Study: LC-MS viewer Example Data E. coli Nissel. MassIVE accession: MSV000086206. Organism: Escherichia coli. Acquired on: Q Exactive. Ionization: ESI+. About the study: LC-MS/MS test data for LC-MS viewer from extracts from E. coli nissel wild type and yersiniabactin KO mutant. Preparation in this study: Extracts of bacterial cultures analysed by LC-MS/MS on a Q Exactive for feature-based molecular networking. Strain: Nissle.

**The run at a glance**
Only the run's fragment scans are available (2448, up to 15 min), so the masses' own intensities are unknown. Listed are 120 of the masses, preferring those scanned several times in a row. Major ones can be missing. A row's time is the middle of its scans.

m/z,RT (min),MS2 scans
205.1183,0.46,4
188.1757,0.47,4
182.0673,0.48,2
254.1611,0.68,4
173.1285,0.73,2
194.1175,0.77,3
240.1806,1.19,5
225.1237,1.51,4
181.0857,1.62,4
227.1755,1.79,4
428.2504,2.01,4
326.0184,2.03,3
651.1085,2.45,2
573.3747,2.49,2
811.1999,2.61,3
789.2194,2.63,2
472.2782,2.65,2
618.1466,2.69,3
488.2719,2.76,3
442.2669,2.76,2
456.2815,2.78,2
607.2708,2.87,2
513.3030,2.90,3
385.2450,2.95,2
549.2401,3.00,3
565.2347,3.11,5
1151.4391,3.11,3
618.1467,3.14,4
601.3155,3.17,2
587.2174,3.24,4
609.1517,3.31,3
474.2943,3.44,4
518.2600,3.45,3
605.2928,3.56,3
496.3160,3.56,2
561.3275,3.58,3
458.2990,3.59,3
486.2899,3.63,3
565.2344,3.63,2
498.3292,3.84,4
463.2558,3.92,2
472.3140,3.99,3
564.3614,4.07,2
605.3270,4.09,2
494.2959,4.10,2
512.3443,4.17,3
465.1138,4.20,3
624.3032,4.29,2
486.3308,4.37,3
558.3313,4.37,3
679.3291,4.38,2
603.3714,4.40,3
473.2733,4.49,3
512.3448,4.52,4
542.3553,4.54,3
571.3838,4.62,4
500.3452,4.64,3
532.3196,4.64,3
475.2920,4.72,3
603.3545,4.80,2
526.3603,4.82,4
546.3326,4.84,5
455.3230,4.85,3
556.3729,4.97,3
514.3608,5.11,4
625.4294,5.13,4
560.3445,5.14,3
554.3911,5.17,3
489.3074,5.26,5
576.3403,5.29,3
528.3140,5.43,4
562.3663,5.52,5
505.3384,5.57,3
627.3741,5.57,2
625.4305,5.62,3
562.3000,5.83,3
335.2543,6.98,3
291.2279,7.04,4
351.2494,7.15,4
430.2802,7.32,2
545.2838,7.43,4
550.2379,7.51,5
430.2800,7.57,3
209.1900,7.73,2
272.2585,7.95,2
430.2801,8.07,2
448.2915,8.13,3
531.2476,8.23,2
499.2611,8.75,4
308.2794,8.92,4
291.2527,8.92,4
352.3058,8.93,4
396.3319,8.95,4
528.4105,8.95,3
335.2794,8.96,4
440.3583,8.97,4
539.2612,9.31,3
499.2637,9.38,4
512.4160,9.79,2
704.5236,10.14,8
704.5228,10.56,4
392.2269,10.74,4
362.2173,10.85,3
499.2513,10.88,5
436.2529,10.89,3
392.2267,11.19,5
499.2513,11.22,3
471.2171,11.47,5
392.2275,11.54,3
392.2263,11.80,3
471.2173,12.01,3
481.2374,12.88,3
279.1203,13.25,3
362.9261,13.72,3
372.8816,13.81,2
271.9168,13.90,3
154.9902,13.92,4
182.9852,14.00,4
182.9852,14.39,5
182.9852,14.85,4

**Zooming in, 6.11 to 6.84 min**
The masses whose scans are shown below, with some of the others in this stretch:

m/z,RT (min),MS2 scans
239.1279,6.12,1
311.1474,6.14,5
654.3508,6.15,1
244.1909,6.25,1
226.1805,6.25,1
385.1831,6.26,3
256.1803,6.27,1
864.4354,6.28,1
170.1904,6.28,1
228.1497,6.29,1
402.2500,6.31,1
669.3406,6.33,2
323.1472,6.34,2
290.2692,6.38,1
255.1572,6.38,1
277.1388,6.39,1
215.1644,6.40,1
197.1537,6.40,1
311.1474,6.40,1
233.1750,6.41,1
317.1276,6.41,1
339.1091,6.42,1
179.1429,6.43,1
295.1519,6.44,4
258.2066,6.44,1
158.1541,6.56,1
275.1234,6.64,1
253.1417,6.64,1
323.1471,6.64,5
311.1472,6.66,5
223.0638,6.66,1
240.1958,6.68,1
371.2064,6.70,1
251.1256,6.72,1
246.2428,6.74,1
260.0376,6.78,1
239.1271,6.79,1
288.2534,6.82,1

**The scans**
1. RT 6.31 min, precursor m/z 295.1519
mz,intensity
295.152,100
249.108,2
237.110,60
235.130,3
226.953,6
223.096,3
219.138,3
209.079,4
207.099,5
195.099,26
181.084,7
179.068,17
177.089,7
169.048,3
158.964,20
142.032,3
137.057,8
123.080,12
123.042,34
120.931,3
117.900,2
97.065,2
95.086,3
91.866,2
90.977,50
Best ion formula, uncertain: C14H24NaO5+.
Annotated peaks: 95.086 = C7H11+; 123.042 = C5H8NaO2+ (loss of C9H16O3); 123.080 = C8H11O+ (loss of C6H13NaO4); 137.057 = C6H10NaO2+ (loss of C8H14O3); 169.048 = C6H10NaO4+ (loss of C8H14O); 177.089 = C9H14NaO2+ (loss of C5H10O3); 179.068 = C8H12NaO3+ (loss of C6H12O2); 181.084 = C8H14NaO3+ (loss of C6H10O2); 195.099 = C9H16NaO3+ (loss of C5H8O2); 207.099 = C10H16NaO3+ (loss of C4H8O2); 209.079 = C9H14NaO4+ (loss of C5H10O); 219.138 = C14H19O2+; 235.130 = C12H20NaO3+ (loss of C2H4O2); 237.110 = C11H18NaO4+ (loss of C3H6O); 295.152 = C14H24NaO5+ precursor

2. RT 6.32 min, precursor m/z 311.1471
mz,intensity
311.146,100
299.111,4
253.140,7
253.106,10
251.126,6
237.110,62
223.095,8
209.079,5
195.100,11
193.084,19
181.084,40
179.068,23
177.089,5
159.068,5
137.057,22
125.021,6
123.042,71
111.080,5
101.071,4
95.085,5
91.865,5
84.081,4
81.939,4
Likely formula C14H24O6 ([M+Na]+, ion C14H24NaO6+).
Annotated peaks: 95.085 = C7H11+; 111.080 = C7H11O+; 123.042 = C5H8NaO2+ (loss of C9H16O4); 125.021 = C4H6NaO3+ (loss of C10H18O3); 137.057 = C6H10NaO2+ (loss of C8H14O4); 177.089 = C9H14NaO2+ (loss of C5H10O4); 179.068 = C8H12NaO3+ (loss of C6H12O3); 181.084 = C8H14NaO3+ (loss of C6H10O3); 193.084 = C9H14NaO3+ (loss of C5H10O3); 195.100 = C9H16NaO3+ (loss of C5H8O3); 209.079 = C9H14NaO4+ (loss of C5H10O2); 223.095 = C10H16NaO4+ (loss of C4H8O2); 237.110 = C11H18NaO4+ (loss of C3H6O2); 251.126 = C12H20NaO4+ (loss of C2H4O2); 253.140 = C12H22NaO4+ (loss of C2H2O2); 311.146 = C14H24NaO6+ precursor

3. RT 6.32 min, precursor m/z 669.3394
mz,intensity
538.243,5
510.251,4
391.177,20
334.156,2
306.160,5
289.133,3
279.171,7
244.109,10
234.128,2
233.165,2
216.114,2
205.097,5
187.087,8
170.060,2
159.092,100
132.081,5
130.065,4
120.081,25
Likely formula C37H44N6O6 ([M+H]+, ion C37H45N6O6+).
Annotated peaks: 120.081 = C8H10N+; 130.065 = C9H8N+; 132.081 = C9H10N+; 159.092 = C10H11N2+; 187.087 = C11H11N2O+; 205.097 = C11H13N2O2+; 244.109 = C13H14N3O2+; 279.171 = C15H23N2O3+; 306.160 = C19H20N3O+; 391.177 = C22H23N4O3+; 510.251 = C30H32N5O3+ (loss of C7H13NO3); 538.243 = C31H32N5O4+ (loss of C6H13NO2)

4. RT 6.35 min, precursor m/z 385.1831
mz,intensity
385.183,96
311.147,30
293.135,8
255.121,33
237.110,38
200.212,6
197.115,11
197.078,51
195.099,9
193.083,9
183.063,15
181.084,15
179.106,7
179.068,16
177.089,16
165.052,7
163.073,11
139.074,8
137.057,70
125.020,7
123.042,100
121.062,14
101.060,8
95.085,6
Best ion formula, uncertain: C17H30NaO8+.
Annotated peaks: 95.085 = C7H11+; 101.060 = C5H9O2+; 121.062 = C6H10NaO+; 123.042 = C5H8NaO2+; 125.020 = C4H6NaO3+; 137.057 = C6H10NaO2+; 163.073 = C8H12NaO2+; 165.052 = C7H10NaO3+; 177.089 = C9H14NaO2+; 179.068 = C8H12NaO3+; 179.106 = C11H15O2+; 181.084 = C8H14NaO3+; 183.063 = C7H12NaO4+; 193.083 = C9H14NaO3+ (loss of C8H16O5); 195.099 = C9H16NaO3+ (loss of C8H14O5); 197.078 = C8H14NaO4+ (loss of C9H16O4); 197.115 = C9H18NaO3+ (loss of C8H12O5); 237.110 = C11H18NaO4+ (loss of C6H12O4); 255.121 = C11H20NaO5+ (loss of C6H10O3); 293.135 = C14H22NaO5+ (loss of C3H8O3); 311.147 = C14H24NaO6+ (loss of C3H6O2); 385.183 = C17H30NaO8+ precursor

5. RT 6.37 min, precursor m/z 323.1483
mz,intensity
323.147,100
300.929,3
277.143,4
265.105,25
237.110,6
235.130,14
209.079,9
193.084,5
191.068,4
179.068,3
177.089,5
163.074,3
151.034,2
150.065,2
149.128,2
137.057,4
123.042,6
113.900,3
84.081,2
Likely formula C15H24O6 ([M+Na]+, ion C15H24NaO6+).
Annotated peaks: 123.042 = C5H8NaO2+; 137.057 = C6H10NaO2+ (loss of C9H14O4); 163.074 = C8H12NaO2+ (loss of C7H12O4); 177.089 = C9H14NaO2+ (loss of C6H10O4); 179.068 = C8H12NaO3+ (loss of C7H12O3); 191.068 = C9H12NaO3+ (loss of C6H12O3); 193.084 = C9H14NaO3+ (loss of C6H10O3); 209.079 = C9H14NaO4+ (loss of C6H10O2); 235.130 = C12H20NaO3+ (loss of C3H4O3); 237.110 = C11H18NaO4+ (loss of C4H6O2); 265.105 = C12H18NaO5+ (loss of C3H6O); 323.147 = C15H24NaO6+ precursor

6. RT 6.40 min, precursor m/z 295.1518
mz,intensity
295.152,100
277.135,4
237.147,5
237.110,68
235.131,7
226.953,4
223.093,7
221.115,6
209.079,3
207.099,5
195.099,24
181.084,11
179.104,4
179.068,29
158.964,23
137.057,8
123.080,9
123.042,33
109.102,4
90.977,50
Best ion formula, uncertain: C14H24NaO5+.
Annotated peaks: 109.102 = C8H13+ (loss of C6H11NaO5); 123.042 = C5H8NaO2+ (loss of C9H16O3); 123.080 = C8H11O+ (loss of C6H13NaO4); 137.057 = C6H10NaO2+ (loss of C8H14O3); 179.068 = C8H12NaO3+ (loss of C6H12O2); 179.104 = C9H16NaO2+ (loss of C5H8O3); 181.084 = C8H14NaO3+ (loss of C6H10O2); 195.099 = C9H16NaO3+ (loss of C5H8O2); 207.099 = C10H16NaO3+ (loss of C4H8O2); 209.079 = C9H14NaO4+ (loss of C5H10O); 221.115 = C11H18NaO3+ (loss of C3H6O2); 223.093 = C10H16NaO4+ (loss of C4H8O); 235.131 = C12H20NaO3+ (loss of C2H4O2); 237.110 = C11H18NaO4+ (loss of C3H6O); 237.147 = C12H22NaO3+ (loss of C2H2O2); 295.152 = C14H24NaO5+ precursor

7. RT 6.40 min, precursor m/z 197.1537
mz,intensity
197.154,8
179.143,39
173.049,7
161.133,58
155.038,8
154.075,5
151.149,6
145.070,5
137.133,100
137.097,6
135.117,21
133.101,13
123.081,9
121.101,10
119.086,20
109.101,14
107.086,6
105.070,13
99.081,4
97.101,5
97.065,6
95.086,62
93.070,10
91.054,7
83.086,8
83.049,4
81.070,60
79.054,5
Ion formula C12H21O2+; adduct and structure open.
Annotated peaks: 79.054 = C6H7+ (loss of C6H14O2); 81.070 = C6H9+ (loss of C6H12O2); 83.049 = C5H7O+ (loss of C7H14O); 83.086 = C6H11+ (loss of C6H10O2); 91.054 = C7H7+; 93.070 = C7H9+ (loss of C5H12O2); 95.086 = C7H11+ (loss of C5H10O2); 97.065 = C6H9O+ (loss of C6H12O); 97.101 = C7H13+ (loss of C5H8O2); 99.081 = C6H11O+ (loss of C6H10O); 105.070 = C8H9+; 107.086 = C8H11+ (loss of C4H10O2); 109.101 = C8H13+ (loss of C4H8O2); 119.086 = C9H11+; 121.101 = C9H13+ (loss of C3H8O2); 123.081 = C8H11O+ (loss of C4H10O); 133.101 = C10H13+; 135.117 = C10H15+ (loss of C2H6O2); 137.097 = C9H13O+ (loss of C3H8O); 137.133 = C10H17+ (loss of C2H4O2); 151.149 = C11H19+ (loss of CH2O2); 161.133 = C12H17+ (loss of 2 H2O); 179.143 = C12H19O+ (loss of H2O); 197.154 = C12H21O2+ precursor

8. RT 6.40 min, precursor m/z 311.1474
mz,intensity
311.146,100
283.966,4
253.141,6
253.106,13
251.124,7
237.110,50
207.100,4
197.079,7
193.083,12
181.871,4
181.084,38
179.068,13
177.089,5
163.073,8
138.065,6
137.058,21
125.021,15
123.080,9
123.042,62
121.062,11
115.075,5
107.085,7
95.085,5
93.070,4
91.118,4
Likely formula C14H24O6 ([M+Na]+, ion C14H24NaO6+).
Annotated peaks: 93.070 = C7H9+; 95.085 = C7H11+; 107.085 = C8H11+; 115.075 = C6H11O2+ (loss of C8H13NaO4); 121.062 = C6H10NaO+ (loss of C8H14O5); 123.042 = C5H8NaO2+ (loss of C9H16O4); 123.080 = C8H11O+ (loss of C6H13NaO5); 125.021 = C4H6NaO3+ (loss of C10H18O3); 137.058 = C6H10NaO2+ (loss of C8H14O4); 163.073 = C8H12NaO2+ (loss of C6H12O4); 177.089 = C9H14NaO2+ (loss of C5H10O4); 179.068 = C8H12NaO3+ (loss of C6H12O3); 181.084 = C8H14NaO3+ (loss of C6H10O3); 193.083 = C9H14NaO3+ (loss of C5H10O3); 197.079 = C8H14NaO4+ (loss of C6H10O2); 207.100 = C10H16NaO3+ (loss of C4H8O3); 237.110 = C11H18NaO4+ (loss of C3H6O2); 251.124 = C12H20NaO4+ (loss of C2H4O2); 253.106 = C11H18NaO5+ (loss of C3H6O); 253.141 = C12H22NaO4+ (loss of C2H2O2); 311.146 = C14H24NaO6+ precursor

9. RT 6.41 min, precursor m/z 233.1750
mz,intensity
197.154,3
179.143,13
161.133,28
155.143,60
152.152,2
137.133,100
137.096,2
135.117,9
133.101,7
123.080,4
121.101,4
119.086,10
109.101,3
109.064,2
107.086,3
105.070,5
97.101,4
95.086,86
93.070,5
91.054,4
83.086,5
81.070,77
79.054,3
Likely formula C12H24O4 ([M+H]+, ion C12H25O4+).
Annotated peaks: 81.070 = C6H9+; 83.086 = C6H11+ (loss of C6H14O4); 93.070 = C7H9+; 95.086 = C7H11+; 105.070 = C8H9+; 119.086 = C9H11+; 121.101 = C9H13+; 123.080 = C8H11O+; 133.101 = C10H13+; 135.117 = C10H15+; 137.133 = C10H17+; 155.143 = C10H19O+ (loss of C2H6O3); 161.133 = C12H17+; 179.143 = C12H19O+ (loss of 3 H2O)
Candidates for C12H24O4 [M+H]+, with the chance of each: 3,11-Dihydroxydodecanoic acid, CC(O)CCCCCCCC(O)CC(=O)O (4%); 3,12-dihydroxylauric acid, O=C(O)CC(O)CCCCCCCCCO (3%); 3,9-dihydroxydodecanoic acid, CCCC(O)CCCCCC(O)CC(=O)O (3%); something else (90%)

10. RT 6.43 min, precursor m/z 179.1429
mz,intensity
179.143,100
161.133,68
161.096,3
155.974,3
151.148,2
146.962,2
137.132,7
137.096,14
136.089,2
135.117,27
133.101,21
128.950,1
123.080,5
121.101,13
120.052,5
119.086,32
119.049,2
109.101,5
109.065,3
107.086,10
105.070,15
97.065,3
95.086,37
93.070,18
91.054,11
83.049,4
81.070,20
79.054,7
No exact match. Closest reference: 10-Hydroxydecanoic acid, O=C(O)CCCCCCCCCO ([M+H-2H2O]+ 153.1274), shifted by +26.0157 (+C2H2). That gives C12H19O+. Probably C2H2 more (two carbons and a double bond); the site is not known. The formula is firmer than the structure.
Annotated peaks: 79.054 = C6H7+ (loss of C6H12O); 81.070 = C6H9+ (loss of C6H10O); 83.049 = C5H7O+ (loss of C7H12); 91.054 = C7H7+ (loss of C5H12O); 93.070 = C7H9+ (loss of C5H10O); 95.086 = C7H11+ (loss of C5H8O); 97.065 = C6H9O+ (loss of C6H10); 105.070 = C8H9+ (loss of C4H10O); 107.086 = C8H11+ (loss of C4H8O); 109.065 = C7H9O+ (loss of C5H10); 109.101 = C8H13+ (loss of C4H6O); 119.086 = C9H11+ (loss of C3H8O); 121.101 = C9H13+ (loss of C3H6O); 123.080 = C8H11O+ (loss of C4H8); 133.101 = C10H13+ (loss of C2H6O); 135.117 = C10H15+ (loss of C2H4O); 137.096 = C9H13O+ (loss of C3H6); 137.132 = C10H17+ (loss of C2H2O); 161.133 = C12H17+ (loss of H2O); 179.143 = C12H19O+ precursor

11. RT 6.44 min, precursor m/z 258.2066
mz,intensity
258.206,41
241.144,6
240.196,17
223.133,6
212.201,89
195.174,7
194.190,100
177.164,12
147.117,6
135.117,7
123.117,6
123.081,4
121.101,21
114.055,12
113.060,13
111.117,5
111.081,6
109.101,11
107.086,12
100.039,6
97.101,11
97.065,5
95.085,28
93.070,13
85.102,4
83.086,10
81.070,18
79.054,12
Likely formula C14H27NO3 ([M+H]+, ion C14H28NO3+).
Annotated peaks: 79.054 = C6H7+; 81.070 = C6H9+ (loss of C8H19NO3); 83.086 = C6H11+ (loss of C8H17NO3); 85.102 = C6H13+ (loss of C8H15NO3); 93.070 = C7H9+; 95.085 = C7H11+ (loss of C7H17NO3); 97.065 = C6H9O+ (loss of C8H19NO2); 97.101 = C7H13+ (loss of C7H15NO3); 100.039 = C4H6NO2+ (loss of C10H22O); 107.086 = C8H11+; 109.101 = C8H13+ (loss of C6H15NO3); 111.081 = C7H11O+ (loss of C7H17NO2); 111.117 = C8H15+ (loss of C6H13NO3); 113.060 = C6H9O2+ (loss of C8H19NO); 114.055 = C5H8NO2+ (loss of C9H20O); 121.101 = C9H13+; 123.081 = C8H11O+; 123.117 = C9H15+ (loss of C5H13NO3); 135.117 = C10H15+; 147.117 = C11H15+; 177.164 = C13H21+; 194.190 = C13H24N+ (loss of CH2O2 + H2O); 195.174 = C13H23O+ (loss of CH5NO2); 212.201 = C13H26NO+ (loss of CH2O2); 240.196 = C14H26NO2+ (loss of H2O); 258.206 = C14H28NO3+ precursor
Candidates for C14H27NO3 [M+H]+, with the chance of each: 2-amino-3-oxotetradecanoic acid, CCCCCCCCCCCC(=O)C(N)C(=O)O (13%); something else (87%)

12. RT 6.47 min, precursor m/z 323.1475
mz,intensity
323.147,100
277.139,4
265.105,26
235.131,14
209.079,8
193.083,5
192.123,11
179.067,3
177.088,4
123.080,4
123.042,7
Likely formula C15H24O6 ([M+Na]+, ion C15H24NaO6+).
Annotated peaks: 123.042 = C5H8NaO2+; 123.080 = C8H11O+; 177.088 = C9H14NaO2+ (loss of C6H10O4); 179.067 = C8H12NaO3+ (loss of C7H12O3); 193.083 = C9H14NaO3+ (loss of C6H10O3); 209.079 = C9H14NaO4+ (loss of C6H10O2); 235.131 = C12H20NaO3+ (loss of C3H4O3); 265.105 = C12H18NaO5+ (loss of C3H6O); 323.147 = C15H24NaO6+ precursor

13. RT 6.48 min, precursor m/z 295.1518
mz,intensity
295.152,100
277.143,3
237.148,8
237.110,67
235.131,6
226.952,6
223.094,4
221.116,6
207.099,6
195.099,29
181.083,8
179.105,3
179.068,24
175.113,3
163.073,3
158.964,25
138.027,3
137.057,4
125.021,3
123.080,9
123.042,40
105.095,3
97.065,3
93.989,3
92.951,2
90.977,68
Best ion formula, uncertain: C14H24NaO5+.
Annotated peaks: 97.065 = C6H9O+ (loss of C8H15NaO4); 123.042 = C5H8NaO2+ (loss of C9H16O3); 123.080 = C8H11O+ (loss of C6H13NaO4); 125.021 = C4H6NaO3+ (loss of C10H18O2); 137.057 = C6H10NaO2+ (loss of C8H14O3); 163.073 = C8H12NaO2+ (loss of C6H12O3); 179.068 = C8H12NaO3+ (loss of C6H12O2); 181.083 = C8H14NaO3+ (loss of C6H10O2); 195.099 = C9H16NaO3+ (loss of C5H8O2); 207.099 = C10H16NaO3+ (loss of C4H8O2); 221.116 = C13H17O3+; 223.094 = C10H16NaO4+ (loss of C4H8O); 235.131 = C12H20NaO3+ (loss of C2H4O2); 237.110 = C11H18NaO4+ (loss of C3H6O); 237.148 = C14H21O3+; 295.152 = C14H24NaO5+ precursor

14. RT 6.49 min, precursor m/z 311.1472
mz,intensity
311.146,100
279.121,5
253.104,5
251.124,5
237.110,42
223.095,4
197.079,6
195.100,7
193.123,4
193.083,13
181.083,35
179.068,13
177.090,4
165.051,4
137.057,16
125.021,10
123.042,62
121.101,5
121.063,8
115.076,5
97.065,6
Likely formula C14H24O6 ([M+Na]+, ion C14H24NaO6+).
Annotated peaks: 97.065 = C6H9O+; 115.076 = C6H11O2+ (loss of C8H13NaO4); 121.063 = C6H10NaO+ (loss of C8H14O5); 121.101 = C9H13+ (loss of C5H11NaO6); 123.042 = C5H8NaO2+ (loss of C9H16O4); 125.021 = C4H6NaO3+ (loss of C10H18O3); 137.057 = C6H10NaO2+ (loss of C8H14O4); 165.051 = C7H10NaO3+ (loss of C7H14O3); 179.068 = C8H12NaO3+ (loss of C6H12O3); 181.083 = C8H14NaO3+ (loss of C6H10O3); 193.083 = C9H14NaO3+ (loss of C5H10O3); 193.123 = C12H17O2+; 195.100 = C9H16NaO3+ (loss of C5H8O3); 197.079 = C8H14NaO4+ (loss of C6H10O2); 223.095 = C10H16NaO4+ (loss of C4H8O2); 237.110 = C11H18NaO4+ (loss of C3H6O2); 253.104 = C11H18NaO5+ (loss of C3H6O); 279.121 = C13H20NaO5+ (loss of CH4O); 311.146 = C14H24NaO6+ precursor

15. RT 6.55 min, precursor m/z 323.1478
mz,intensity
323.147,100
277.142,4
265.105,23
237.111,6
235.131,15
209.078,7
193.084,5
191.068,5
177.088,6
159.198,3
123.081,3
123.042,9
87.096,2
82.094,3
Likely formula C15H24O6 ([M+Na]+, ion C15H24NaO6+).
Annotated peaks: 123.042 = C5H8NaO2+; 123.081 = C8H11O+; 177.088 = C9H14NaO2+ (loss of C6H10O4); 191.068 = C9H12NaO3+ (loss of C6H12O3); 193.084 = C9H14NaO3+ (loss of C6H10O3); 209.078 = C9H14NaO4+ (loss of C6H10O2); 235.131 = C12H20NaO3+ (loss of C3H4O3); 237.111 = C11H18NaO4+ (loss of C4H6O2); 265.105 = C12H18NaO5+ (loss of C3H6O); 277.142 = C14H22NaO4+ (loss of CH2O2); 323.147 = C15H24NaO6+ precursor

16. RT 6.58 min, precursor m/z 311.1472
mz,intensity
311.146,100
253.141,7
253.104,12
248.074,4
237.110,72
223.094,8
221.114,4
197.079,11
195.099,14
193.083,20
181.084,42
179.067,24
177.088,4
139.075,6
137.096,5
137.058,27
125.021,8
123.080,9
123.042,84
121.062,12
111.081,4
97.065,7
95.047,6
Likely formula C14H24O6 ([M+Na]+, ion C14H24NaO6+).
Annotated peaks: 95.047 = C4H8NaO+; 97.065 = C6H9O+; 111.081 = C7H11O+; 121.062 = C6H10NaO+ (loss of C8H14O5); 123.042 = C5H8NaO2+ (loss of C9H16O4); 123.080 = C8H11O+ (loss of C6H13NaO5); 125.021 = C4H6NaO3+ (loss of C10H18O3); 137.058 = C6H10NaO2+ (loss of C8H14O4); 137.096 = C9H13O+ (loss of C5H11NaO5); 139.075 = C8H11O2+ (loss of C6H13NaO4); 177.088 = C9H14NaO2+ (loss of C5H10O4); 179.067 = C8H12NaO3+ (loss of C6H12O3); 181.084 = C8H14NaO3+ (loss of C6H10O3); 193.083 = C9H14NaO3+ (loss of C5H10O3); 195.099 = C9H16NaO3+ (loss of C5H8O3); 197.079 = C8H14NaO4+ (loss of C6H10O2); 221.114 = C11H18NaO3+ (loss of C3H6O3); 223.094 = C10H16NaO4+ (loss of C4H8O2); 237.110 = C11H18NaO4+ (loss of C3H6O2); 253.104 = C11H18NaO5+ (loss of C3H6O); 253.141 = C12H22NaO4+ (loss of C2H2O2); 311.146 = C14H24NaO6+ precursor

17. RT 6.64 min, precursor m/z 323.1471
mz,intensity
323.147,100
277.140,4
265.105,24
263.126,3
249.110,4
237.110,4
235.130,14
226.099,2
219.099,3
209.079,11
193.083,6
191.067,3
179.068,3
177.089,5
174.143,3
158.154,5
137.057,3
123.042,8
Likely formula C15H24O6 ([M+Na]+, ion C15H24NaO6+).
Annotated peaks: 123.042 = C5H8NaO2+; 137.057 = C6H10NaO2+ (loss of C9H14O4); 177.089 = C9H14NaO2+ (loss of C6H10O4); 179.068 = C8H12NaO3+ (loss of C7H12O3); 191.067 = C9H12NaO3+ (loss of C6H12O3); 193.083 = C9H14NaO3+ (loss of C6H10O3); 209.079 = C9H14NaO4+ (loss of C6H10O2); 219.099 = C11H16NaO3+ (loss of C4H8O3); 235.130 = C12H20NaO3+ (loss of C3H4O3); 237.110 = C11H18NaO4+ (loss of C4H6O2); 249.110 = C12H18NaO4+ (loss of C3H6O2); 263.126 = C13H20NaO4+ (loss of C2H4O2); 265.105 = C12H18NaO5+ (loss of C3H6O); 277.140 = C14H22NaO4+ (loss of CH2O2); 323.147 = C15H24NaO6+ precursor

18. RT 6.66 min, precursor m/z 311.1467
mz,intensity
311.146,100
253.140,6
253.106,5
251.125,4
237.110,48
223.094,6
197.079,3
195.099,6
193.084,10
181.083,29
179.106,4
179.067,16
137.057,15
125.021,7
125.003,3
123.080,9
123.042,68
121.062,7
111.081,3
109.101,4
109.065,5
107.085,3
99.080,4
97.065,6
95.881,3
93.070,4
Likely formula C14H24O6 ([M+Na]+, ion C14H24NaO6+).
Annotated peaks: 93.070 = C7H9+; 97.065 = C6H9O+; 99.080 = C6H11O+; 107.085 = C8H11+; 109.065 = C7H9O+; 109.101 = C8H13+; 111.081 = C7H11O+; 121.062 = C6H10NaO+ (loss of C8H14O5); 123.042 = C5H8NaO2+ (loss of C9H16O4); 123.080 = C8H11O+ (loss of C6H13NaO5); 125.021 = C4H6NaO3+ (loss of C10H18O3); 137.057 = C6H10NaO2+ (loss of C8H14O4); 179.067 = C8H12NaO3+ (loss of C6H12O3); 179.106 = C11H15O2+; 181.083 = C8H14NaO3+ (loss of C6H10O3); 193.084 = C9H14NaO3+ (loss of C5H10O3); 195.099 = C9H16NaO3+ (loss of C5H8O3); 197.079 = C8H14NaO4+ (loss of C6H10O2); 223.094 = C10H16NaO4+ (loss of C4H8O2); 237.110 = C11H18NaO4+ (loss of C3H6O2); 251.125 = C12H20NaO4+ (loss of C2H4O2); 253.106 = C11H18NaO5+ (loss of C3H6O); 253.140 = C12H22NaO4+ (loss of C2H2O2); 311.146 = C14H24NaO6+ precursor

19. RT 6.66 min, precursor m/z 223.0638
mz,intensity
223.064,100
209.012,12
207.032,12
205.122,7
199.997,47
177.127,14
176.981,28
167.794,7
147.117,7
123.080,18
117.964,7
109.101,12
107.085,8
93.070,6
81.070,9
By mass alone: 107.085 C8H11+, 93.070 C7H9+, 81.070 C6H9+.

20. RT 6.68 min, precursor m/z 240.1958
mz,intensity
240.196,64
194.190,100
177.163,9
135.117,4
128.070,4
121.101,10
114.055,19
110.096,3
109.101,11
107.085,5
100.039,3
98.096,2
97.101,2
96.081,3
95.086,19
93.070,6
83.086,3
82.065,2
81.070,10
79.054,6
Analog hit: *NCC(=O)O with * = one 10:1 alkyl chain | [M+H]+ | delta +26.0157 | +C2H2. Likely C14H25NO2, observed as [M+H]+. Likely change: C2H2 more (two carbons and a double bond). The scaffold is a hypothesis.
Annotated peaks: 81.070 = C6H9+ (loss of C8H17NO2); 83.086 = C6H11+ (loss of C8H15NO2); 95.086 = C7H11+ (loss of C7H15NO2); 96.081 = C6H10N+ (loss of C8H16O2); 97.101 = C7H13+ (loss of C7H13NO2); 98.096 = C6H12N+ (loss of C8H14O2); 107.085 = C8H11+ (loss of C6H15NO2); 109.101 = C8H13+ (loss of C6H13NO2); 110.096 = C7H12N+ (loss of C7H14O2); 114.055 = C5H8NO2+ (loss of C9H18); 121.101 = C9H13+ (loss of C5H13NO2); 194.190 = C13H24N+ (loss of CH2O2); 240.196 = C14H26NO2+ precursor

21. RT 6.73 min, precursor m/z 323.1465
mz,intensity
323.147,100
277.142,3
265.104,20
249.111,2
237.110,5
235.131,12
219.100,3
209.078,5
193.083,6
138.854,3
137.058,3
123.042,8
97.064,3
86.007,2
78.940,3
Likely formula C15H24O6 ([M+Na]+, ion C15H24NaO6+).
Annotated peaks: 97.064 = C6H9O+; 123.042 = C5H8NaO2+; 137.058 = C6H10NaO2+ (loss of C9H14O4); 193.083 = C9H14NaO3+ (loss of C6H10O3); 209.078 = C9H14NaO4+ (loss of C6H10O2); 219.100 = C11H16NaO3+ (loss of C4H8O3); 235.131 = C12H20NaO3+ (loss of C3H4O3); 237.110 = C11H18NaO4+ (loss of C4H6O2); 249.111 = C12H18NaO4+ (loss of C3H6O2); 265.104 = C12H18NaO5+ (loss of C3H6O); 277.142 = C14H22NaO4+ (loss of CH2O2); 323.147 = C15H24NaO6+ precursor

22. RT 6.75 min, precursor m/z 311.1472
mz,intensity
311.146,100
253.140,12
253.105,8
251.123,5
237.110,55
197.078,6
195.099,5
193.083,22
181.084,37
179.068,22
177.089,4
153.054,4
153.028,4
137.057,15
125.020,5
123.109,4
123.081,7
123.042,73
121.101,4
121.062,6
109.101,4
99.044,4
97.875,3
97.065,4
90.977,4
Likely formula C14H24O6 ([M+Na]+, ion C14H24NaO6+).
Annotated peaks: 97.065 = C6H9O+; 99.044 = C5H7O2+; 109.101 = C8H13+; 121.062 = C6H10NaO+ (loss of C8H14O5); 121.101 = C9H13+ (loss of C5H11NaO6); 123.042 = C5H8NaO2+ (loss of C9H16O4); 123.081 = C8H11O+ (loss of C6H13NaO5); 125.020 = C4H6NaO3+ (loss of C10H18O3); 137.057 = C6H10NaO2+ (loss of C8H14O4); 153.054 = C8H9O3+; 177.089 = C9H14NaO2+ (loss of C5H10O4); 179.068 = C8H12NaO3+ (loss of C6H12O3); 181.084 = C8H14NaO3+ (loss of C6H10O3); 193.083 = C9H14NaO3+ (loss of C5H10O3); 195.099 = C9H16NaO3+ (loss of C5H8O3); 197.078 = C8H14NaO4+ (loss of C6H10O2); 237.110 = C11H18NaO4+ (loss of C3H6O2); 253.105 = C11H18NaO5+ (loss of C3H6O); 253.140 = C12H22NaO4+ (loss of C2H2O2); 311.146 = C14H24NaO6+ precursor

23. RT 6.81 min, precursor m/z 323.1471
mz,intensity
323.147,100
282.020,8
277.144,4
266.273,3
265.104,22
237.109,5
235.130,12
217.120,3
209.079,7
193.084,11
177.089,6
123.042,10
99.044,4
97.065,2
Likely formula C15H24O6 ([M+Na]+, ion C15H24NaO6+).
Annotated peaks: 97.065 = C6H9O+; 99.044 = C5H7O2+; 123.042 = C5H8NaO2+; 177.089 = C9H14NaO2+ (loss of C6H10O4); 193.084 = C9H14NaO3+ (loss of C6H10O3); 209.079 = C9H14NaO4+ (loss of C6H10O2); 217.120 = C12H18NaO2+ (loss of C3H6O4); 235.130 = C12H20NaO3+ (loss of C3H4O3); 237.109 = C11H18NaO4+ (loss of C4H6O2); 265.104 = C12H18NaO5+ (loss of C3H6O); 323.147 = C15H24NaO6+ precursor

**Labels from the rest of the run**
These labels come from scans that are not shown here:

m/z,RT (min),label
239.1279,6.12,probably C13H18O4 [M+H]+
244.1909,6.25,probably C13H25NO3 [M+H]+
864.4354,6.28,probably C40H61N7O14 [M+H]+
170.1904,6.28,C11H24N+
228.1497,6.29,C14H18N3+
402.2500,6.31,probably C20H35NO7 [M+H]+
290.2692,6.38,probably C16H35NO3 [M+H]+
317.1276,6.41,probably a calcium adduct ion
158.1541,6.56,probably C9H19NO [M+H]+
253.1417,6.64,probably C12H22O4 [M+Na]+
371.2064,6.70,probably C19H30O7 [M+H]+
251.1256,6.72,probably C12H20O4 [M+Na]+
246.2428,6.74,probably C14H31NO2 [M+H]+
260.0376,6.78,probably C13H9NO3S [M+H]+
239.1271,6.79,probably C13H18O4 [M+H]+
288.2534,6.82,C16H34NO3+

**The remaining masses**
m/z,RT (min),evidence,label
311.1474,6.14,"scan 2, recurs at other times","probably C14H24O6 [M+Na]+ (perhaps background, or a peak's tail)"
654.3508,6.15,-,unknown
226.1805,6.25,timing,probably [M+H-H2O]+ of the molecule that gives 244.1909 (C13H25NO3)
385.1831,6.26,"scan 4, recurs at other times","tentatively C17H30NaO8+ (perhaps background, or a peak's tail)"
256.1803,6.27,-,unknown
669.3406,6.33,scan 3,probably C37H44N6O6 [M+H]+
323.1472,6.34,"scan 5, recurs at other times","probably C15H24O6 [M+Na]+ (perhaps background, or a peak's tail)"
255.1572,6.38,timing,probably [M+Na]+ of the molecule that gives 233.1750 (C12H24O4)
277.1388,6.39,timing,probably [M+2Na-H]+ of the molecule that gives 233.1750 (C12H24O4)
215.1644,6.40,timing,probably [M+H-H2O]+ of the molecule that gives 233.1750 (C12H24O4)
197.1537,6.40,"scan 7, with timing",probably [M+H-2H2O]+ of the molecule that gives 233.1750 (C12H24O4)
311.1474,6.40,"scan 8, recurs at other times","probably C14H24O6 [M+Na]+ (perhaps background, or a peak's tail)"
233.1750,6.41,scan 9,probably C12H24O4 [M+H]+
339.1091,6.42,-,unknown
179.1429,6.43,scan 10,C12H19O+
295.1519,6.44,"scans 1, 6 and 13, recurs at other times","tentatively C14H24NaO5+ (perhaps background, or a peak's tail)"
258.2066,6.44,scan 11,probably C14H27NO3 [M+H]+
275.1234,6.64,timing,probably [M+2Na-H]+ of the molecule that gives 253.1417 (C12H22O4)
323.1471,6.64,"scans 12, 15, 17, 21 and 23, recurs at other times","probably C15H24O6 [M+Na]+ (perhaps background, or a peak's tail)"
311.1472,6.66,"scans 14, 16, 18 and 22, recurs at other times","probably C14H24O6 [M+Na]+ (perhaps background, or a peak's tail)"
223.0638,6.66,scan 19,unknown
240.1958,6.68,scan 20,probably C14H25NO2 [M+H]+

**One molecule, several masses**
- At 6.25 min, 2 masses probably come from one molecule, C13H25NO3: 244.1909 [M+H]+ and 226.1805 [M+H-H2O]+.
- At 6.41 min, 5 masses probably come from one molecule, C12H24O4: 233.1750 [M+H]+, 255.1572 [M+Na]+, 215.1644 [M+H-H2O]+, 197.1537 [M+H-2H2O]+ and 277.1388 [M+2Na-H]+.
- At 6.64 min, 2 masses probably come from one molecule, C12H22O4: 253.1417 [M+Na]+ and 275.1234 [M+2Na-H]+.